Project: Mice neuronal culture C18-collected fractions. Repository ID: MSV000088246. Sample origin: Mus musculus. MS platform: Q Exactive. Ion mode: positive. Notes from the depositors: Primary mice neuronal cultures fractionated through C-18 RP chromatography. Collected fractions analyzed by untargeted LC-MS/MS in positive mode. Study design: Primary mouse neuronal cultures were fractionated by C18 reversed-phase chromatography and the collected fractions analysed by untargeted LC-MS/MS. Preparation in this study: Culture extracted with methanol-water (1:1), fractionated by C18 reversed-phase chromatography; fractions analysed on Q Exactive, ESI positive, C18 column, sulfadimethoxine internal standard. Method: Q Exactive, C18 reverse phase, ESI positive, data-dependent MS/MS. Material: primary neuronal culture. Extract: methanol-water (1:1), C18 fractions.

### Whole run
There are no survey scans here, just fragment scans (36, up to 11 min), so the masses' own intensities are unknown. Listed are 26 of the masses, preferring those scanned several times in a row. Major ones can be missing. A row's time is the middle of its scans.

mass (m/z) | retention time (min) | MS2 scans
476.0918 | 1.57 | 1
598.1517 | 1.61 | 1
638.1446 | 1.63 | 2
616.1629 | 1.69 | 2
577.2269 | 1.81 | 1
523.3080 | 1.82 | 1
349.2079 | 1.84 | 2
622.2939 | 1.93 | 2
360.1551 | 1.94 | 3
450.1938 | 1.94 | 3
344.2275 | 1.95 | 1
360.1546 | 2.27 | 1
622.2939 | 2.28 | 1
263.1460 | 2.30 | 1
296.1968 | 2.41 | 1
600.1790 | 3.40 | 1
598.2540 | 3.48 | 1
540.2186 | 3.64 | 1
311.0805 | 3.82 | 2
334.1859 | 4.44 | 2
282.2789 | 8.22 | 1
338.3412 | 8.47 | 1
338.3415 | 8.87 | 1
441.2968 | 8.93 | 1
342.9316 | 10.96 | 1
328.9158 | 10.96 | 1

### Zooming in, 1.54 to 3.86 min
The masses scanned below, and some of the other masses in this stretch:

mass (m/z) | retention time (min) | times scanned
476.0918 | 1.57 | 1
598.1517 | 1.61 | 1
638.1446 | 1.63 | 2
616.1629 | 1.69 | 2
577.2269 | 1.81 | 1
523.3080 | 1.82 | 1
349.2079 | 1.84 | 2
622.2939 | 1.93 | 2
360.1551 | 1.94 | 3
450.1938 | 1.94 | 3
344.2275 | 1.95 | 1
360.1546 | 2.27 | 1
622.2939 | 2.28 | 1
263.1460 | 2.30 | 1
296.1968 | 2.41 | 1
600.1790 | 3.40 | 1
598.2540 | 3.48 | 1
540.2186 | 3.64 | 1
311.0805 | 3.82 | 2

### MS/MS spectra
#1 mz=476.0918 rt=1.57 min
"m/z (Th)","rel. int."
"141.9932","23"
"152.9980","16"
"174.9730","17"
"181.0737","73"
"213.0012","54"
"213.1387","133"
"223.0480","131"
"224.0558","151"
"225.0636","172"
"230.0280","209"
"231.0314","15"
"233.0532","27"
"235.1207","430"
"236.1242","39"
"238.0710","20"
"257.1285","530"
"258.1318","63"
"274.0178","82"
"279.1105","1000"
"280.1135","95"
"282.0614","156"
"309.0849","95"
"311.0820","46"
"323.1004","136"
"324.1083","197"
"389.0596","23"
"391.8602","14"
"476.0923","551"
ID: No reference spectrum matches. No formula scored well.

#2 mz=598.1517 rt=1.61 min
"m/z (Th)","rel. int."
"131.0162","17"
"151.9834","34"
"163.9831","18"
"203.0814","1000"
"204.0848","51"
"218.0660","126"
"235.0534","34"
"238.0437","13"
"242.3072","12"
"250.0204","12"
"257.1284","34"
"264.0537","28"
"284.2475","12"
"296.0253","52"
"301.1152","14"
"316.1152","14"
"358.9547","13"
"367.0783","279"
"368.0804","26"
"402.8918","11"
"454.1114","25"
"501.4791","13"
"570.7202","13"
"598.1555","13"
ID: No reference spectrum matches. Tentative formulas, best first: C25H32N3O10S2+ 0.15.

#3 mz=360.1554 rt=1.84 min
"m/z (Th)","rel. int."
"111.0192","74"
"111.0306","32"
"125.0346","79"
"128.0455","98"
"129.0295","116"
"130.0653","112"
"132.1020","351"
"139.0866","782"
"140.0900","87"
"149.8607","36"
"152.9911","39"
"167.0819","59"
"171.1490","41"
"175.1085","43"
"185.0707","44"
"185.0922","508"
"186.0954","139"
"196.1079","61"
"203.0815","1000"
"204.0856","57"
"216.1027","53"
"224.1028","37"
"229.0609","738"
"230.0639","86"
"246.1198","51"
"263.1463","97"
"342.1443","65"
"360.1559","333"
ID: C18H22N3O5+; most likely C18H21N3O5 as [M+H]+. No structure assigned.
Assigned peaks:
360.1559 C18H22N3O5+ precursor
342.1443 C18H20N3O4+ loss of H2O
229.0609 C12H9N2O3+
216.1027 C13H14NO2+
203.0815 C11H11N2O2+
196.1079 C9H14N3O2+
185.0922 C8H13N2O3+
185.0707 C11H9N2O+
175.1085 C7H15N2O3+
167.0819 C8H11N2O2+
139.0866 C7H11N2O+
132.1020 C6H14NO2+
130.0653 C9H8N+
129.0295 C4H5N2O3+
128.0455 C4H6N3O2+
125.0346 C5H5N2O2+
111.0192 C4H3N2O2+

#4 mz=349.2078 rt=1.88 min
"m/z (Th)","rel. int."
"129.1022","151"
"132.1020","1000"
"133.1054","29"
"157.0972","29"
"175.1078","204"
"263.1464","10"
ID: Composition C14H29N4O6+; not identified further. Likely class: Carboxylic acids and derivatives.
Assigned peaks:
175.1078 C7H15N2O3+
132.1020 C6H14NO2+
129.1022 C6H13N2O+

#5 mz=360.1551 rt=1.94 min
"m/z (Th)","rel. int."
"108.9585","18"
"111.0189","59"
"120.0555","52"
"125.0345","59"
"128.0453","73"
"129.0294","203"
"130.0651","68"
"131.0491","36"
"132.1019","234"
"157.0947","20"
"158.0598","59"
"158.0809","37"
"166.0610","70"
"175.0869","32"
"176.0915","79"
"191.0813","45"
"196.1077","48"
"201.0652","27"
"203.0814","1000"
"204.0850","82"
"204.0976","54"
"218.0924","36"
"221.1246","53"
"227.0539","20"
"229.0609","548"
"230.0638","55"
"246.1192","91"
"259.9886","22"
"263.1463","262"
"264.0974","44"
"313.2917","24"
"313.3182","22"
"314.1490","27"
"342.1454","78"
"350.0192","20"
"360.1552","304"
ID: C18H22N3O5+; most likely C18H21N3O5 as [M+H]+. No structure assigned.
Assigned peaks:
360.1552 C18H22N3O5+ precursor
342.1454 C18H20N3O4+ loss of H2O
264.0974 C12H14N3O4+ loss of C6H8O
229.0609 C12H9N2O3+
204.0976 C7H14N3O4+
203.0814 C11H11N2O2+
196.1077 C9H14N3O2+
191.0813 C10H11N2O2+
176.0915 C7H14NO4+
166.0610 C7H8N3O2+
158.0598 C10H8NO+
132.1019 C6H14NO2+
130.0651 C9H8N+
129.0294 C4H5N2O3+
128.0453 C4H6N3O2+
125.0345 C5H5N2O2+
120.0555 C6H6N3+
111.0189 C4H3N2O2+

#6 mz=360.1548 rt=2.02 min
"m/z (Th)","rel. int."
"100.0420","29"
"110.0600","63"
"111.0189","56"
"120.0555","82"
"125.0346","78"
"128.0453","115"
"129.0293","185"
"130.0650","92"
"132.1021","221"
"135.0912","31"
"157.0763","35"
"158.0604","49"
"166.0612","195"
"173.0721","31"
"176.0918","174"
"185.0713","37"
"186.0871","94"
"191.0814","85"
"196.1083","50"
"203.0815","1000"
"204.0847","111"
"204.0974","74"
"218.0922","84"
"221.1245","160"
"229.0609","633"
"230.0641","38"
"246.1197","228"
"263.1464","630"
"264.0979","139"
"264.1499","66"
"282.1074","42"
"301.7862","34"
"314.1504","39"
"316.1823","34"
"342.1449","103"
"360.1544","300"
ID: C18H22N3O5+; most likely C18H21N3O5 as [M+H]+. No structure assigned.
Assigned peaks:
360.1544 C18H22N3O5+ precursor
342.1449 C18H20N3O4+ loss of H2O
282.1074 C12H16N3O5+ loss of C6H6
264.0979 C12H14N3O4+ loss of C6H8O
229.0609 C12H9N2O3+
218.0922 C11H12N3O2+
204.0974 C7H14N3O4+
203.0815 C11H11N2O2+
196.1083 C9H14N3O2+
191.0814 C10H11N2O2+
186.0871 C7H12N3O3+
176.0918 C7H14NO4+
166.0612 C7H8N3O2+
158.0604 C10H8NO+
132.1021 C6H14NO2+
130.0650 C9H8N+
129.0293 C4H5N2O3+
128.0453 C4H6N3O2+
125.0346 C5H5N2O2+
120.0555 C6H6N3+
111.0189 C4H3N2O2+
110.0600 C6H8NO+

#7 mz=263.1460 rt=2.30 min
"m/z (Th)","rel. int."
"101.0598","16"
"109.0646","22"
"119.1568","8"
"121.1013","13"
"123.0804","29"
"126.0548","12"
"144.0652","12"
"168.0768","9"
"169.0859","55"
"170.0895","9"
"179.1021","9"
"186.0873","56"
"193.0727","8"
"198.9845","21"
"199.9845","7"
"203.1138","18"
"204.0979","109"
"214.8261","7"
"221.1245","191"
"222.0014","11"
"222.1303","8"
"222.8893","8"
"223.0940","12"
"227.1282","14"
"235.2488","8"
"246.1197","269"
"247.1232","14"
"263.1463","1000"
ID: [M+H]+ of C8H18N6O4; a weak lead is Streptidine, NC(N)=NC1C(O)C(O)C(O)C(N=C(N)N)C1O or something close to it. Likely class: Organooxygen compounds.
Possible structures for C8H18N6O4 [M+H]+ (probability):
Streptidine, NC(N)=NC1C(O)C(O)C(O)C(N=C(N)N)C1O, p=32%
NN=CNC1C(O)C(O)C(O)C(N=C(N)N)C1O, p=5%
other, p=63%
Assigned peaks:
263.1463 C8H19N6O4+ precursor
246.1197 C8H16N5O4+ loss of NH3
221.1245 C7H17N4O4+ loss of CH2N2
204.0979 C7H14N3O4+ loss of CH5N3
203.1138 C7H15N4O3+ loss of CH4N2O
186.0873 C7H12N3O3+ loss of CH7N3O

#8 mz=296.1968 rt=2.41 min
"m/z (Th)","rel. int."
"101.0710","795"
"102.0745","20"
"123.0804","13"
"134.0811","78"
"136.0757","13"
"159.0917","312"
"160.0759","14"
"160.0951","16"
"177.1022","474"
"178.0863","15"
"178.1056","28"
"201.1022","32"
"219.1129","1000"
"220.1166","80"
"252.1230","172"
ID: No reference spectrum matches. Tentative formulas, best first: C15H26N3O3+ 0.89. If right, neutral C15H25N3O3, [M+H]+. Under C15H26N3O3+: fragments: 219.1129 C12H15N2O2+, 177.1022 C10H13N2O+, 159.0917 C10H11N2+, 134.0811 C5H12NO3+, 101.0710 C4H9N2O+.

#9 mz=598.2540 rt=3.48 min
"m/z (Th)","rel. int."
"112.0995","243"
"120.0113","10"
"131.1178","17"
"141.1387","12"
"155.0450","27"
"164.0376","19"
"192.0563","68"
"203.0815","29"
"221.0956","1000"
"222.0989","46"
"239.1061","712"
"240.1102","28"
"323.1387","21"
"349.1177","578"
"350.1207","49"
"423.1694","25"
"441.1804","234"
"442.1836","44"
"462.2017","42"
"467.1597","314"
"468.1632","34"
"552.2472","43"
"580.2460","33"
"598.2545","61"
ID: Tentative composition C34H36N3O7+.
Assigned peaks:
598.2545 C34H36N3O7+ precursor
552.2472 C33H34N3O5+ loss of CH2O2
467.1597 C28H23N2O5+
462.2017 C26H28N3O5+
441.1804 C27H25N2O4+
349.1177 C20H17N2O4+
239.1061 C16H15O2+
221.0956 C16H13O+

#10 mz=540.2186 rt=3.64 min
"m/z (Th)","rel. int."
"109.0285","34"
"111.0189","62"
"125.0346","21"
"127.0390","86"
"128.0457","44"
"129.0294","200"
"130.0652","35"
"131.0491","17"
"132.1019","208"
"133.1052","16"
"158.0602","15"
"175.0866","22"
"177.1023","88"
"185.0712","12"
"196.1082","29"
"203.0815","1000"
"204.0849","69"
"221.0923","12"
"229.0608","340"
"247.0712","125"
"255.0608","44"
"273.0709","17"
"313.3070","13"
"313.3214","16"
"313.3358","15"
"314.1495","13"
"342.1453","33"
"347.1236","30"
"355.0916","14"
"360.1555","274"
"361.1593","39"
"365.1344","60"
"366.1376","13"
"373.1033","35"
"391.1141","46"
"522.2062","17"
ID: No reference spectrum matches. Tentative formulas, best first: C24H34N3O11+ 0.54. If right, neutral C24H33N3O11, [M+H]+. Under C24H34N3O11+: peaks explained: 391.1141 C18H19N2O8+, 365.1344 C17H21N2O7+, 360.1555 C18H22N3O5+, 255.0608 C10H11N2O6+, 247.0712 C12H11N2O4+, 229.0608 C12H9N2O3+, 203.0815 C11H11N2O2+, 177.1023 C10H13N2O+, 132.1019 C6H14NO2+, 129.0294 C4H5N2O3+, 128.0457 C4H6N3O2+, 127.0390 C6H7O3+, 111.0189 C4H3N2O2+. Neutral losses: C6H12O6 to 360.1555.

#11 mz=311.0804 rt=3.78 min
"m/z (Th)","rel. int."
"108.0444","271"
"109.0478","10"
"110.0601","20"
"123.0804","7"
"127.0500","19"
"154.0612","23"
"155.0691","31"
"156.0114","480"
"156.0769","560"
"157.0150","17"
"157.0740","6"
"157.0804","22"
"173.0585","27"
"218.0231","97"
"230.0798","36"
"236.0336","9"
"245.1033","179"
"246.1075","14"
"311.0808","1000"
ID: [M+H]+, C12H14N4O4S, c1(NS(=O)(=O)c2ccc(N)cc2)cc(OC)nc(OC)n1, Sulfadimethoxine [level 2] Alternative with the same formula: Sulfadoxine (COc1ncnc(NS(=O)(=O)c2ccc(N)cc2)c1OC). (Benzenoids / Benzene and substituted derivatives).
Assigned peaks:
311.0808 C12H15N4O4S+ precursor
245.1033 C12H13N4O2+ loss of H2O2S
218.0231 C6H8N3O4S+ loss of C6H7N
156.0769 C6H10N3O2+
156.0114 C6H6NO2S+
154.0612 C6H8N3O2+
127.0500 C5H7N2O2+
110.0601 C6H8NO+
108.0444 C6H6NO+

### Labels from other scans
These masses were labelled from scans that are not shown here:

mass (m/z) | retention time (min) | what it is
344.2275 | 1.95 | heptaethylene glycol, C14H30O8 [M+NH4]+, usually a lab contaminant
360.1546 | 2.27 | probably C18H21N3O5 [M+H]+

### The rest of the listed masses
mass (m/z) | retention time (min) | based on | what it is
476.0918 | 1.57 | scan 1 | no label
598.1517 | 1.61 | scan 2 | no label
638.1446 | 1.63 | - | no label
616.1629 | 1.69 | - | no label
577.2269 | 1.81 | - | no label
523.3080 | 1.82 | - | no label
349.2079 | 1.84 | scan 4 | C14H29N4O6+
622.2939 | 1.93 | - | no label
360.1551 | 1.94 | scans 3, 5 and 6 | probably C18H21N3O5 [M+H]+
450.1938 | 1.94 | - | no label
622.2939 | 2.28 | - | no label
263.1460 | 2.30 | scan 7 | tentatively Streptidine or an isomer, C8H18N6O4 [M+H]+
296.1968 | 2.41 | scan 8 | no label
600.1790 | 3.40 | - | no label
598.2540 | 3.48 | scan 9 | tentatively C34H36N3O7+
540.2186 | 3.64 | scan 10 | no label
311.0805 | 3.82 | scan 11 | putatively Sulfadimethoxine or an isomer, C12H14N4O4S [M+H]+, often an added standard